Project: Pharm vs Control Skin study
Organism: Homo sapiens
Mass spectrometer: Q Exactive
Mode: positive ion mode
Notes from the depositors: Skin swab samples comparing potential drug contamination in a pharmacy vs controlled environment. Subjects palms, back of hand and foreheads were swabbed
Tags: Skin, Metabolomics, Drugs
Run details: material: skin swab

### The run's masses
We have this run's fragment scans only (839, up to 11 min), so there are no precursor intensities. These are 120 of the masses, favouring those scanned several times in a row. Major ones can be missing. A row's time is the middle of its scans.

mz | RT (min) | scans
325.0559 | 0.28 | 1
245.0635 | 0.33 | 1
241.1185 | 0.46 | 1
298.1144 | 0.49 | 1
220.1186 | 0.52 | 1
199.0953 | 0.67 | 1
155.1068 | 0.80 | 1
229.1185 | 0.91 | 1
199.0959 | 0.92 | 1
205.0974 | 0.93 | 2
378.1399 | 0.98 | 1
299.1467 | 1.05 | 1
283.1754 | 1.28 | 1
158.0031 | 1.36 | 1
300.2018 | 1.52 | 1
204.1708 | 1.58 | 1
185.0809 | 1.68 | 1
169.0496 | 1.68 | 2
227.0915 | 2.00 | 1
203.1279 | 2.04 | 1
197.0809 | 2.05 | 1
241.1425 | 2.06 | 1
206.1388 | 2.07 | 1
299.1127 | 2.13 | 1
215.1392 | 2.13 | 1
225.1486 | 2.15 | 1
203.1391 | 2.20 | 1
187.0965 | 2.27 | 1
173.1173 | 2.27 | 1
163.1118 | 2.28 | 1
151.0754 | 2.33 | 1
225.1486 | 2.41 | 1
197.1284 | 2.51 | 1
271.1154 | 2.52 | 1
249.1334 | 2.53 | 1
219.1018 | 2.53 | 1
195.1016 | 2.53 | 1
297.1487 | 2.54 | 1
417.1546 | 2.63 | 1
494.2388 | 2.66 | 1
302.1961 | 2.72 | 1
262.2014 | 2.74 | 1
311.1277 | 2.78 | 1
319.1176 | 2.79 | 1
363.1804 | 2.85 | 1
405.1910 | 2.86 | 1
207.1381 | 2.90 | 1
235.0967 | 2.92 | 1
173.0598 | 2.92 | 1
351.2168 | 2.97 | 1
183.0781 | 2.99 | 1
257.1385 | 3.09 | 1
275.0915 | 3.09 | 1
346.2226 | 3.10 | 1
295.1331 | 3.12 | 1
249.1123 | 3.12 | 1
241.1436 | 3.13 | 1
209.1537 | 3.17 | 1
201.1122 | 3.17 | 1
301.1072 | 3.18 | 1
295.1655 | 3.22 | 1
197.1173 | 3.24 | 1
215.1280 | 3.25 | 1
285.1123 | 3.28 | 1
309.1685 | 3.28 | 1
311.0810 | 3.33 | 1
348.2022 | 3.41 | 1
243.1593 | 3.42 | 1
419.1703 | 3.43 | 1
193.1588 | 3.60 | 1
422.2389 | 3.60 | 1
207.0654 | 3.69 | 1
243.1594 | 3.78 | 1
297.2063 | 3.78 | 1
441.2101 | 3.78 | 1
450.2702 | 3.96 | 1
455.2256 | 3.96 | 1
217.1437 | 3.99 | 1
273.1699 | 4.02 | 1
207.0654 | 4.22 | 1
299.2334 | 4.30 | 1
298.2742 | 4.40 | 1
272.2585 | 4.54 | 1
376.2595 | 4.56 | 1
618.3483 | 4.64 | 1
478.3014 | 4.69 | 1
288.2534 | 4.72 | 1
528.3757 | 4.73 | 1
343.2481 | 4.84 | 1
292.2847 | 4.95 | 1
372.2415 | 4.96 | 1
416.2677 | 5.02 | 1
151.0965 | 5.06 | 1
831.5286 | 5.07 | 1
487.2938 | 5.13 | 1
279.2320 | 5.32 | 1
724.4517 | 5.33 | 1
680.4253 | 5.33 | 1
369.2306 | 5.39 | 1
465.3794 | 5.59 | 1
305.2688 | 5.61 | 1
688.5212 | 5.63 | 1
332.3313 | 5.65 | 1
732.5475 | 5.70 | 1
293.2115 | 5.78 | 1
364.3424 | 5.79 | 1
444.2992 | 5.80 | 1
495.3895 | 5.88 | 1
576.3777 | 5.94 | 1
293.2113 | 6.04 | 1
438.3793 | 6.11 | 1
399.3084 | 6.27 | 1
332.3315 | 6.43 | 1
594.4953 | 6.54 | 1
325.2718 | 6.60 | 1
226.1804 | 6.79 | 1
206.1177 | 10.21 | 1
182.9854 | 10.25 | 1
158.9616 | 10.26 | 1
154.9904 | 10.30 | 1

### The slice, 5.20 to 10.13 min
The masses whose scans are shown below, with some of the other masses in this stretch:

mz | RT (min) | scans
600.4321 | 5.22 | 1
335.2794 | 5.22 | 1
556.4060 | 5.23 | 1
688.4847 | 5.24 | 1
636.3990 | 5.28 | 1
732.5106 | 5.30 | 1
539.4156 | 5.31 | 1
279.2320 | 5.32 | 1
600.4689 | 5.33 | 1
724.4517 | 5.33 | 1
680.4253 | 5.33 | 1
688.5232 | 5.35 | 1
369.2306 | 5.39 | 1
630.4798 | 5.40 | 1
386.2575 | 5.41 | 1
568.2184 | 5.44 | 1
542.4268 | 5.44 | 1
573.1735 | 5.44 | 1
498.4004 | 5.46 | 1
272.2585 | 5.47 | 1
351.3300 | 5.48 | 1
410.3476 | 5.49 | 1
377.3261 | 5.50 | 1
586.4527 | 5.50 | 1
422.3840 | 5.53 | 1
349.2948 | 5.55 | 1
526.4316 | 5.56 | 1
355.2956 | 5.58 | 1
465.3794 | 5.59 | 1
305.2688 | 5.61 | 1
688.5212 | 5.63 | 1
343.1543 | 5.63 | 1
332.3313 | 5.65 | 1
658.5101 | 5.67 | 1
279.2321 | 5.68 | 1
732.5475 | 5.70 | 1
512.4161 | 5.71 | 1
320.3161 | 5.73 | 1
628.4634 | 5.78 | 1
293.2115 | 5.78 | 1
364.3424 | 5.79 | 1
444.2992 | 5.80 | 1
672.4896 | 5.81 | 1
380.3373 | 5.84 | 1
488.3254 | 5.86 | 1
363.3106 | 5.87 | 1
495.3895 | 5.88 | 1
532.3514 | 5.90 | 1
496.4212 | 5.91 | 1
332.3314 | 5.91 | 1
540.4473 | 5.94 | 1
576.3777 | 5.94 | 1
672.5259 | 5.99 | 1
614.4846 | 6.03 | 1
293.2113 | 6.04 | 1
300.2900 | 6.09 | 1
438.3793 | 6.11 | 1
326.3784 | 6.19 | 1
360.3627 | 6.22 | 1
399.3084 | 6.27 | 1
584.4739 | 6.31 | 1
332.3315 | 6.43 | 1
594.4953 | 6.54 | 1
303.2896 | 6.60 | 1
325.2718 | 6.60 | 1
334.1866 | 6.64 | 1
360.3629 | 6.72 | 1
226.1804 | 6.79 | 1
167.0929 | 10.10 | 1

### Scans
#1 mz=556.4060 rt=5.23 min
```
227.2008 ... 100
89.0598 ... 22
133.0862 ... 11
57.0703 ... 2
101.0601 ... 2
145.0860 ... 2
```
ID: Likely formula C27H54O10 ([M+NH4]+, ion C27H58NO10+). (p = 0.98).
Peak formulas, by exact mass:
89.0598 C4H9O2+
133.0862 C6H13O3+
227.2008 C14H27O2+
Structure candidates for C27H54O10 [M+NH4]+, most likely first:
0.09 CCCCCCCCCCCC(=O)OCCOCC(O)COCCOCCOCCOCCOCCO (in silico)
0.07 CCCCCCCCCCCC(=O)OCCOCCOCC(O)COCCOCCOCCOCCO (in silico)
0.84 none of these

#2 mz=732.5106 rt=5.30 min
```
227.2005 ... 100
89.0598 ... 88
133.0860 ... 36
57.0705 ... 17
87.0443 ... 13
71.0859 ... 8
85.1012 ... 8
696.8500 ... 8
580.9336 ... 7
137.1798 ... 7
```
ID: Likely formula C35H70O14 ([M+NH4]+, ion C35H74NO14+). (p = 0.94).
Peak formulas, by exact mass:
57.0705 C4H9+
71.0859 C5H11+
85.1012 C6H13+
87.0443 C4H7O2+
89.0598 C4H9O2+
133.0860 C6H13O3+
227.2005 C14H27O2+
Structure candidates for C35H70O14 [M+NH4]+, most likely first:
0.06 CCCCCCCCCCCC(=O)OCCOCCOCCOCCOCCOCCOCCOCCOCCOCCOCC(O)CO (in silico)
0.05 CCCCCCCCCCCC(=O)OCCOCCOCCOCCOCCOCCOCC(O)COCCOCCOCCOCCO (in silico)
0.04 CCCCCCCCCCCC(=O)OCCOCC(O)COCCOCCOCCOCCOCCOCCOCCOCCOCCO (in silico)
0.85 none of these

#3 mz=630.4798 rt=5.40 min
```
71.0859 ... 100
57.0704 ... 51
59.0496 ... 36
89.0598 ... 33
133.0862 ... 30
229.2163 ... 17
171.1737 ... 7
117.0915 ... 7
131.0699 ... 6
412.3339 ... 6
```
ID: Likely formula C31H64O11 ([M+NH4]+, ion C31H68NO11+). (p = 0.95).
Peak formulas, by exact mass:
57.0704 C4H9+
59.0496 C3H7O+
71.0859 C5H11+
89.0598 C4H9O2+
117.0915 C6H13O2+
131.0699 C6H11O3+
133.0862 C6H13O3+
171.1737 C11H23O+
229.2163 C14H29O2+
Structure candidates for C31H64O11 [M+NH4]+, most likely first:
0.15 CCCCCCCCOCC(C)OCC(C)OCC(C)OCCOCCOCCOCCOCCOCCOCCO (in silico)
0.03 CCCCCCCCCCCOCCOCCOCCOCCOCCOCCOCCOCCOCCOCCO
0.82 none of these

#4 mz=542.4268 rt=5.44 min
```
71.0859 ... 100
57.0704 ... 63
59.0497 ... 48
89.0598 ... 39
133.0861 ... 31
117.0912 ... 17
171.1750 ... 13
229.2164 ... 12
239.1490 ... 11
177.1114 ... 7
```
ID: Likely formula C27H56O9 ([M+NH4]+, ion C27H60NO9+). (p = 0.98).
Peak formulas, by exact mass:
57.0704 C4H9+
59.0497 C3H7O+
71.0859 C5H11+
89.0598 C4H9O2+
117.0912 C6H13O2+
133.0861 C6H13O3+
171.1750 C11H23O+
229.2164 C14H29O2+
239.1490 C10H23O6+
Structure candidates for C27H56O9 [M+NH4]+, most likely first:
0.11 CCCCCCCCOCC(C)OCC(C)OCC(C)OCCOCCOCCOCCOCCO (in silico)
0.03 CCCCC(CC)COCC(C)OCC(C)OCC(C)OCCOCCOCCOCCOCCO (in silico)
0.86 none of these

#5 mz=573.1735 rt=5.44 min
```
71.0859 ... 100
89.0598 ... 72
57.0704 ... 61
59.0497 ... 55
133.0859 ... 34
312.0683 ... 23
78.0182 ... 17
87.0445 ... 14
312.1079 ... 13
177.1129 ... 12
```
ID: Likely formula C30H30O10 ([M+Na]+, ion C30H30NaO10+). Another ion of the same compound would help confirm this. (p = 0.92).
Peak formulas, by exact mass:
57.0704 C4H9+
59.0497 C3H7O+
71.0859 C5H11+
87.0445 C4H7O2+
89.0598 C4H9O2+
133.0859 C6H13O3+
177.1129 C8H17O4+

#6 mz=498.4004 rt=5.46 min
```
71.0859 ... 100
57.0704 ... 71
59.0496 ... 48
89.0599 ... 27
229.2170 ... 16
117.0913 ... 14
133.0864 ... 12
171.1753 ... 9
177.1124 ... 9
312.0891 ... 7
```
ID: Likely formula C25H52O8 ([M+NH4]+, ion C25H56NO8+). (p = 0.96). Likely class: Organooxygen compounds.
Peak formulas, by exact mass:
57.0704 C4H9+
59.0496 C3H7O+
71.0859 C5H11+
89.0599 C4H9O2+
117.0913 C6H13O2+
133.0864 C6H13O3+
171.1753 C11H23O+
177.1124 C8H17O4+
229.2170 C14H29O2+
Structure candidates for C25H52O8 [M+NH4]+, most likely first:
0.11 CCCCCCCCOCC(C)OCC(C)OCC(C)OCCOCCOCCOCCO (in silico)
0.03 CCCCC(CC)COCC(C)OCC(C)OCC(C)OCCOCCOCCOCCO (in silico)
0.86 none of these

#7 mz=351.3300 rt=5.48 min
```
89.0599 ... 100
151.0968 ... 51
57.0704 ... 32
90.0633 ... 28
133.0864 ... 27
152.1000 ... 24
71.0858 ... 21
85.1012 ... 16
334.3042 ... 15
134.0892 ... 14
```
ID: Likely formula C19H40O4 ([M+NH4]+, ion C19H44NO4+). The selected precursor is its M+1 isotope peak. (p = 0.74)

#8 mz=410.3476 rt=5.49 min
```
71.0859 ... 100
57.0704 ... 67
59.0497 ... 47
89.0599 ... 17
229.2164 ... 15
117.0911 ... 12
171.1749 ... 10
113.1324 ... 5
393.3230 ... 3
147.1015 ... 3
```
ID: Likely formula C21H44O6 ([M+NH4]+, ion C21H48NO6+). (p = 0.95). Likely class: Organooxygen compounds.
Peak formulas, by exact mass:
57.0704 C4H9+
59.0497 C3H7O+
71.0859 C5H11+
113.1324 C8H17+
117.0911 C6H13O2+
171.1749 C11H23O+
Structure candidates for C21H44O6 [M+NH4]+, most likely first:
0.11 CCCCCCCCOCC(C)OCC(C)OCC(C)OCCOCCO (in silico)
0.89 none of these

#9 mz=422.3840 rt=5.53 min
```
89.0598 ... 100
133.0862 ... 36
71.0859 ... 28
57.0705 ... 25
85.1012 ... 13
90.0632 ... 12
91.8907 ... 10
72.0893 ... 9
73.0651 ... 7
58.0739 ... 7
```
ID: Tentatively 2-[2-[2-(2-pentadecoxyethoxy)ethoxy]ethoxy]ethanol, CCCCCCCCCCCCCCCOCCOCCOCCOCCO or a related isomer (C23H48O5, [M+NH4]+). (p = 0.52).
Peak formulas, by exact mass:
57.0705 C4H9+
71.0859 C5H11+
73.0651 C4H9O+
85.1012 C6H13+
Structure candidates for C23H48O5 [M+NH4]+, most likely first:
0.35 2-[2-[2-(2-pentadecoxyethoxy)ethoxy]ethoxy]ethanol, CCCCCCCCCCCCCCCOCCOCCOCCOCCO
0.65 none of these

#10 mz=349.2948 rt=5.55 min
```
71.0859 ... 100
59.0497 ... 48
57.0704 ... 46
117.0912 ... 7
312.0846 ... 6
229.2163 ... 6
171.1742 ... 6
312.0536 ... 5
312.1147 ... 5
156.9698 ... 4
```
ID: Likely formula C19H40O5 ([M+H]+, ion C19H41O5+). (p = 0.94).
Peak formulas, by exact mass:
57.0704 C4H9+
59.0497 C3H7O+
71.0859 C5H11+
117.0912 C6H13O2+
171.1742 C11H23O+
229.2163 C14H29O2+

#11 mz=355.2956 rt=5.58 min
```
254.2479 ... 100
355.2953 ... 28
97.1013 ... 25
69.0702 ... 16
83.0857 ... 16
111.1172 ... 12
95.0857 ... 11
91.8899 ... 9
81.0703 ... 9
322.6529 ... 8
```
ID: Likely formula C20H38N2O3 ([M+H]+, ion C20H39N2O3+). (p = 0.74).
Peak formulas, by exact mass:
69.0702 C5H9+
81.0703 C6H9+
83.0857 C6H11+
95.0857 C7H11+
97.1013 C7H13+
111.1172 C8H15+
254.2479 C16H32NO+
355.2953 C20H39N2O3+ (precursor)

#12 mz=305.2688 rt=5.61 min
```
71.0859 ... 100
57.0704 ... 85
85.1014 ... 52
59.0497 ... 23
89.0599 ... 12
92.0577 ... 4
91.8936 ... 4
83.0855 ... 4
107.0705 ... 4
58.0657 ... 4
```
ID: Likely formula C17H36O4 ([M+H]+, ion C17H37O4+). (p = 0.99).
Peak formulas, by exact mass:
57.0704 C4H9+
59.0497 C3H7O+
71.0859 C5H11+
83.0855 C6H11+
85.1014 C6H13+
107.0705 C4H11O3+
Structure candidates for C17H36O4 [M+H]+, most likely first:
0.17 2-[2-(2-undecoxyethoxy)ethoxy]ethanol, CCCCCCCCCCCOCCOCCOCCO
0.13 2-[2-[2-(8-methyldecoxy)ethoxy]ethoxy]ethanol, CCC(C)CCCCCCCOCCOCCOCCO
0.70 none of these

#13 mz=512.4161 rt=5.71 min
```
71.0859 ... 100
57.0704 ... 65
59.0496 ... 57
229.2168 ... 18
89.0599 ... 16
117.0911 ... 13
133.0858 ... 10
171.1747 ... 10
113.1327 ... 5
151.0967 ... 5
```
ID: Likely formula C26H54O8 ([M+NH4]+, ion C26H58NO8+). (p = 0.96).
Peak formulas, by exact mass:
57.0704 C4H9+
59.0496 C3H7O+
71.0859 C5H11+
89.0599 C4H9O2+
113.1327 C8H17+
117.0911 C6H13O2+
133.0858 C6H13O3+
151.0967 C6H15O4+
171.1747 C11H23O+
229.2168 C14H29O2+
Structure candidates for C26H54O8 [M+NH4]+, most likely first:
0.18 CCCCCCCCOCC(C)OCC(C)OCC(C)OCC(C)OCCOCCOCCO (in silico)
0.05 Dodecylheptaglycol, CCCCCCCCCCCCOCCOCCOCCOCCOCCOCCOCCO
0.77 none of these

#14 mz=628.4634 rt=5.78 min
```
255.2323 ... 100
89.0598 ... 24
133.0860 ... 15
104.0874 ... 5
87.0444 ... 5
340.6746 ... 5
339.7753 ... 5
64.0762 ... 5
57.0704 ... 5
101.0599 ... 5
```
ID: Likely formula C31H62O11 ([M+NH4]+, ion C31H66NO11+). (p = 0.96).
Peak formulas, by exact mass:
57.0704 C4H9+
87.0444 C4H7O2+
89.0598 C4H9O2+
101.0599 C5H9O2+
133.0860 C6H13O3+
255.2323 C16H31O2+
Structure candidates for C31H62O11 [M+NH4]+, most likely first:
0.07 CCCCCCCCCCCCCC(=O)OCCOCCOCCOCC(O)COCCOCCOCCOCCO (in silico)
0.06 CCCCCCCCCCCCCC(=O)OCCOCCOCCOCCOCC(O)COCCOCCOCCO (in silico)
0.87 none of these

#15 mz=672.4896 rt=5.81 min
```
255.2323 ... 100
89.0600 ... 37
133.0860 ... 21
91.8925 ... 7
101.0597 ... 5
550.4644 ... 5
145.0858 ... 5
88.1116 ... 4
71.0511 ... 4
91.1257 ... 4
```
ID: Likely formula C33H66O12 ([M+NH4]+, ion C33H70NO12+). (p = 0.95).
Peak formulas, by exact mass:
89.0600 C4H9O2+
101.0597 C5H9O2+
133.0860 C6H13O3+
145.0858 C7H13O3+
255.2323 C16H31O2+
Structure candidates for C33H66O12 [M+NH4]+, most likely first:
0.08 CCCCCCCCCCCCCC(=O)OCCOCCOCCOCCOCC(O)COCCOCCOCCOCCO (in silico)
0.04 CCCCCCCCCCCCCC(=O)OCCOCCOCCOCCOCCOCC(O)COCCOCCOCCO (in silico)
0.88 none of these

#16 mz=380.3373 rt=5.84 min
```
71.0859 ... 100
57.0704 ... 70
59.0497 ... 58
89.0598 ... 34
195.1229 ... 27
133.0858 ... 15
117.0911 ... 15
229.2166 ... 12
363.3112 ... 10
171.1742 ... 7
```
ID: Likely formula C20H42O5 ([M+NH4]+, ion C20H46NO5+). (p = 0.92).
Peak formulas, by exact mass:
57.0704 C4H9+
59.0497 C3H7O+
71.0859 C5H11+
117.0911 C6H13O2+
171.1742 C11H23O+
195.1229 C8H19O5+
363.3112 C20H43O5+ (NH3 lost)

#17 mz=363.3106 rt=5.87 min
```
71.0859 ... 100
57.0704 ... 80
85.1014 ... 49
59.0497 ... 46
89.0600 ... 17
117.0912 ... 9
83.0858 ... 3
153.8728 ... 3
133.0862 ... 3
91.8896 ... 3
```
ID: Appears at about the same time as scan 16, and the two masses fit one molecule, C20H42O5, as [M+NH4]+ there and [M+H]+ here. So this ion is probably C20H43O5+.
Peak formulas, by exact mass:
57.0704 C4H9+
59.0497 C3H7O+
71.0859 C5H11+
85.1014 C6H13+
117.0912 C6H13O2+

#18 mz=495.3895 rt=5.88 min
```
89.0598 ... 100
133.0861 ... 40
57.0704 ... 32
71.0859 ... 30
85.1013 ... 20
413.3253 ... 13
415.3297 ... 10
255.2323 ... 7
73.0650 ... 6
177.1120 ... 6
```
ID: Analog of Laureth-5 (CCCCCCCCCCCCOCCOCCOCCOCCOCCO); mass difference +88.0524, +C4H8O2. Ion C26H55O8+, neutral C26H54O8. The scaffold is a hypothesis.
Peak formulas, by exact mass:
57.0704 C4H9+
71.0859 C5H11+
73.0650 C4H9O+
85.1013 C6H13+
89.0598 C4H9O2+
133.0861 C6H13O3+
177.1120 C8H17O4+

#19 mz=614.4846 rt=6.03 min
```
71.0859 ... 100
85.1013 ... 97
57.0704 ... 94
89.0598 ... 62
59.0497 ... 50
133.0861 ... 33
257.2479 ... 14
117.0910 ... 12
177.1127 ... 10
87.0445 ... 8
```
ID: Tentatively CCCCCCCCCCCCCOCCOCCOCCOCCOCCOCCOCCOCCOCCO or a related isomer (C31H64O10, [M+NH4]+). (p = 0.52).
Peak formulas, by exact mass:
57.0704 C4H9+
59.0497 C3H7O+
71.0859 C5H11+
85.1013 C6H13+
87.0445 C4H7O2+
89.0598 C4H9O2+
117.0910 C6H13O2+
133.0861 C6H13O3+
177.1127 C8H17O4+
257.2479 C16H33O2+
Structure candidates for C31H64O10 [M+NH4]+, most likely first:
0.09 CCCCCCCCCCCCCOCCOCCOCCOCCOCCOCCOCCOCCOCCO
0.07 CCCCCCCCCCOCC(C)OCC(C)OCC(C)OCCOCCOCCOCCOCCOCCO
0.05 CCCCCCCOCC(C)OCC(C)OCC(C)OCC(C)OCC(C)OCC(C)OCCOCCOCCO (in silico)
0.79 none of these

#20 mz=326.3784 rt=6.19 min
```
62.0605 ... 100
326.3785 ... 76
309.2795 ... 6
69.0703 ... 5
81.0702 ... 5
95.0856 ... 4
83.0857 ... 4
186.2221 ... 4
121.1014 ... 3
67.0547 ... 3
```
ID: Ion formula probably C22H48N+. This spectrum alone may not be enough to confirm it. Some main peaks are unassigned, so the spectrum may be mixed.

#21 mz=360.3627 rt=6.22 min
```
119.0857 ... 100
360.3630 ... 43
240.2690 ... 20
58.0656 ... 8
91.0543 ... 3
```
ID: The ion is C25H46N+. (p = 1.00).
Peak formulas, by exact mass:
58.0656 C3H8N+
119.0857 C9H11+
240.2690 C16H34N+
360.3630 C25H46N+ (precursor)

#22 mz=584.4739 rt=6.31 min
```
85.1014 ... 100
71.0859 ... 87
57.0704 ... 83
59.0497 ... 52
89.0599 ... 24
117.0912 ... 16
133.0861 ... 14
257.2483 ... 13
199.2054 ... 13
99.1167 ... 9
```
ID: Likely formula C30H62O9 ([M+NH4]+, ion C30H66NO9+). (p = 0.91).
Peak formulas, by exact mass:
57.0704 C4H9+
59.0497 C3H7O+
71.0859 C5H11+
85.1014 C6H13+
89.0599 C4H9O2+
99.1167 C7H15+
117.0912 C6H13O2+
133.0861 C6H13O3+
199.2054 C13H27O+
257.2483 C16H33O2+
Structure candidates for C30H62O9 [M+NH4]+, most likely first:
0.22 CCCCCCCCCCOCC(C)OCC(C)OCC(C)OCC(C)OCCOCCOCCOCCO (in silico)
0.78 none of these

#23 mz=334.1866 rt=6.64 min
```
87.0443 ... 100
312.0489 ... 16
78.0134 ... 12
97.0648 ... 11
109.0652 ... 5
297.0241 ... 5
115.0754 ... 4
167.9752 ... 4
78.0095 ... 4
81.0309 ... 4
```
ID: By mass alone: 97.0648 C6H9O+, 87.0443 C4H7O2+. Formula candidates: C15H28NO7+ 0.40.

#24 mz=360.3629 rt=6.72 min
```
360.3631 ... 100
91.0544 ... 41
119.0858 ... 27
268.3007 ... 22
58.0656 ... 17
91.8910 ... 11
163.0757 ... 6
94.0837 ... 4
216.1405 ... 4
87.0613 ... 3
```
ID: Likely formula C25H46N ([M]+, ion C25H46N+). (p = 0.93). Likely class: Benzene and substituted derivatives.
Peak formulas, by exact mass:
58.0656 C3H8N+
91.0544 C7H7+
119.0858 C9H11+
268.3007 C18H38N+ (C7H8 lost)
360.3631 C25H46N+ (precursor)
Structure candidates for C25H46N [M]+, most likely first:
0.49 (4-ethylphenyl)methyl-dimethyl-tetradecylazanium, CCCCCCCCCCCCCC[N+](C)(C)Cc1ccc(CC)cc1
0.13 Cetalkonium, CCCCCCCCCCCCCCCC[N+](C)(C)Cc1ccccc1
0.38 none of these

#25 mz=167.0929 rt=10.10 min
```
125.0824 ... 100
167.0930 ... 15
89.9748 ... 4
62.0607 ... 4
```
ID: Likely formula C7H10N4O ([M+H]+, ion C7H11N4O+). (p = 0.95).
Peak formulas, by exact mass:
62.0607 C2H8NO+
125.0824 C5H9N4+ (C2H2O lost)
167.0930 C7H11N4O+ (precursor)
Structure candidates for C7H10N4O [M+H]+, most likely first:
0.11 CC(=O)Nc1ncc(C)c(N)n1 (in silico)
0.08 CC(=O)Nc1nnc(C)c(C)n1 (in silico)
0.81 none of these

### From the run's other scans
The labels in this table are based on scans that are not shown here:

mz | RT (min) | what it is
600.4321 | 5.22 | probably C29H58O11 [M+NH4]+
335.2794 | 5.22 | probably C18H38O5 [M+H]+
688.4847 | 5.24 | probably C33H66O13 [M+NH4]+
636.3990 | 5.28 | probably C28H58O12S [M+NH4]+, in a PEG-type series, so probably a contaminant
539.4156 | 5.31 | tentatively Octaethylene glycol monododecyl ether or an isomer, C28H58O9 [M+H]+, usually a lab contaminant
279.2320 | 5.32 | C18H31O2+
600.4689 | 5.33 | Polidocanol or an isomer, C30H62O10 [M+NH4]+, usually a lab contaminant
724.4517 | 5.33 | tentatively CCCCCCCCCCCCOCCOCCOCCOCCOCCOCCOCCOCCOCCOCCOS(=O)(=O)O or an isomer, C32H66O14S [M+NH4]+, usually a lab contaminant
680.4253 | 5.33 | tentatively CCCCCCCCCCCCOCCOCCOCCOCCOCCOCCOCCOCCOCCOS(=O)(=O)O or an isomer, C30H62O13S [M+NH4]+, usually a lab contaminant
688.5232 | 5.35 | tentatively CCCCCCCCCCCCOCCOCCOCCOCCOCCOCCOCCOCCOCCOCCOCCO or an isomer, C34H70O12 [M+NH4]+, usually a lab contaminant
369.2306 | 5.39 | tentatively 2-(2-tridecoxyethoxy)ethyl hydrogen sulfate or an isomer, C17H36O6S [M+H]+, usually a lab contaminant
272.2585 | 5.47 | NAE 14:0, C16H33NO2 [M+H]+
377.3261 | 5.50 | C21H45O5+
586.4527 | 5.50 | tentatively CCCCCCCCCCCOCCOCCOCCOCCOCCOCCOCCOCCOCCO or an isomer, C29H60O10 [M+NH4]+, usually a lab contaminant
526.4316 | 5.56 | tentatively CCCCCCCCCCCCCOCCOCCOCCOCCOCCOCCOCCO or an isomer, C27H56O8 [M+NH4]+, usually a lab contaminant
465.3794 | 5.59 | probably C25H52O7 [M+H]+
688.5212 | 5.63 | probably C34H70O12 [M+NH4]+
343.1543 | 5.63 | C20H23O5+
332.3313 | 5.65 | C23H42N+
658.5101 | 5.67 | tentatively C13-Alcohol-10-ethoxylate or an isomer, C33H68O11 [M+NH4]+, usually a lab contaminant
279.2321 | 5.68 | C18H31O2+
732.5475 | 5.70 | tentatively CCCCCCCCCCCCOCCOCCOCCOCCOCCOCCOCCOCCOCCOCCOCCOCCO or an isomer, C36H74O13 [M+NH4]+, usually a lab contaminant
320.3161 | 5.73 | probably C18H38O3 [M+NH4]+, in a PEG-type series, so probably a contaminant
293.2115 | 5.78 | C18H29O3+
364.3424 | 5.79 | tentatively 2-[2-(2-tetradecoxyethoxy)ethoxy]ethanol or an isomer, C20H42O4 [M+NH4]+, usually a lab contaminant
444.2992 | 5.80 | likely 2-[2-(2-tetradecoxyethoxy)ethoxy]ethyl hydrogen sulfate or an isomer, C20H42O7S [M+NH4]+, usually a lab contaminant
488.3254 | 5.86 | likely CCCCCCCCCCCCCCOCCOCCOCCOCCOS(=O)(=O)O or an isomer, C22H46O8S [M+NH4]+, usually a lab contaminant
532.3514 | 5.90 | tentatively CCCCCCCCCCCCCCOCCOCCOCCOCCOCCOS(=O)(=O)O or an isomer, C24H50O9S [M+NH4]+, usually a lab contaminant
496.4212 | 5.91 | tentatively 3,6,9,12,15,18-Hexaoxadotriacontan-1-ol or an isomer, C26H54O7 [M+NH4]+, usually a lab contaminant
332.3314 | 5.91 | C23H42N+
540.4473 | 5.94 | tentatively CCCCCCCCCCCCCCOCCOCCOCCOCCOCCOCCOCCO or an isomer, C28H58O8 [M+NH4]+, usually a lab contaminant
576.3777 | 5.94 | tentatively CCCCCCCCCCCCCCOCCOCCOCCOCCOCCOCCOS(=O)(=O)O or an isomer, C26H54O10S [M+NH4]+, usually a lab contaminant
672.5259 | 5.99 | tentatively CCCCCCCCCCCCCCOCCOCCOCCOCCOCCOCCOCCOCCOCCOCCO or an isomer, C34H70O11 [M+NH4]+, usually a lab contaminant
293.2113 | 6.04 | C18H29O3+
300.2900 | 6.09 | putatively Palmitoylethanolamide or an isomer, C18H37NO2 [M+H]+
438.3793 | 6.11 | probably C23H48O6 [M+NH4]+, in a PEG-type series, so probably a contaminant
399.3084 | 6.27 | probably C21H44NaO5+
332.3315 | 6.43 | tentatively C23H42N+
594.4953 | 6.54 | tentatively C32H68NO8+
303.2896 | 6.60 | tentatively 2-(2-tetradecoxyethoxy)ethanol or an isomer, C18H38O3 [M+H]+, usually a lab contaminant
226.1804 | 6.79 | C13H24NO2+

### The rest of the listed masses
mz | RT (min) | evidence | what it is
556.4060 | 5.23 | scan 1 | probably C27H54O10 [M+NH4]+
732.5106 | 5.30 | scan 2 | probably C35H70O14 [M+NH4]+
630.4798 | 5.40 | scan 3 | probably C31H64O11 [M+NH4]+
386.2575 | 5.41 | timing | probably [M+NH4]+ of the molecule that gives 369.2306 (tentatively 2-(2-tridecoxyethoxy)ethyl hydrogen sulfate or an isomer), usually a lab contaminant
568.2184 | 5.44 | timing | probably [M+NH4]+ of the molecule that gives 573.1735 (C30H30O10)
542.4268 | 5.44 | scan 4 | probably C27H56O9 [M+NH4]+
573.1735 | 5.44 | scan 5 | probably C30H30O10 [M+Na]+
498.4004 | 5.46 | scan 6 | probably C25H52O8 [M+NH4]+
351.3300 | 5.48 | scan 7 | perhaps an isotope peak of C19H44NO4+
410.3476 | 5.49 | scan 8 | probably C21H44O6 [M+NH4]+
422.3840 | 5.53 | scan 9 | tentatively 2-[2-[2-(2-pentadecoxyethoxy)ethoxy]ethoxy]ethanol or an isomer, C23H48O5 [M+NH4]+, usually a lab contaminant
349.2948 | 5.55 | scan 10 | probably C19H40O5 [M+H]+
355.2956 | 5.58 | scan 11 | probably C20H38N2O3 [M+H]+
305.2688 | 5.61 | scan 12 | probably C17H36O4 [M+H]+
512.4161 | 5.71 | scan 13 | probably C26H54O8 [M+NH4]+, in a PEG-type series, so probably a contaminant
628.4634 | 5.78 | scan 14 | probably C31H62O11 [M+NH4]+
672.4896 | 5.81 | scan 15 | probably C33H66O12 [M+NH4]+
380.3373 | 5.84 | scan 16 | probably C20H42O5 [M+NH4]+, in a PEG-type series, so probably a contaminant
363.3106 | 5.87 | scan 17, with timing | probably [M+H]+ of the molecule that gives 380.3373 (C20H42O5), in a PEG-type series, so probably a contaminant
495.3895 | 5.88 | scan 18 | C26H55O8+
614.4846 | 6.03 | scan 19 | tentatively CCCCCCCCCCCCCOCCOCCOCCOCCOCCOCCOCCOCCOCCO or an isomer, C31H64O10 [M+NH4]+, usually a lab contaminant
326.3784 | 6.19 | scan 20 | tentatively C22H48N+ (the spectrum may be mixed)
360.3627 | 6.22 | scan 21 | C25H46N+
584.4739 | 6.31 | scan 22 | probably C30H62O9 [M+NH4]+, in a PEG-type series, so probably a contaminant
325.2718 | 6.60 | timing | probably [M+Na]+ of the molecule that gives 303.2896 (tentatively 2-(2-tetradecoxyethoxy)ethanol or an isomer), usually a lab contaminant
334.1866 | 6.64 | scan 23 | unknown
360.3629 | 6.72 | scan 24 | probably C25H46N [M]+
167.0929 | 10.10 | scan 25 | probably C7H10N4O [M+H]+

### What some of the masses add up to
- At 5.39 min, 2 masses probably come from one molecule, tentatively 2-(2-tridecoxyethoxy)ethyl hydrogen sulfate or an isomer (C17H36O6S), usually a lab contaminant: 369.2306 [M+H]+ and 386.2575 [M+NH4]+.
- At 5.44 min, 2 masses probably come from one molecule, C30H30O10: 573.1735 [M+Na]+ and 568.2184 [M+NH4]+.
- At 5.84 min, 2 masses probably come from one molecule, C20H42O5, in a PEG-type series, so probably a contaminant: 380.3373 [M+NH4]+ and 363.3106 [M+H]+.
- At 6.60 min, 2 masses probably come from one molecule, tentatively 2-(2-tetradecoxyethoxy)ethanol or an isomer (C18H38O3), usually a lab contaminant: 303.2896 [M+H]+ and 325.2718 [M+Na]+.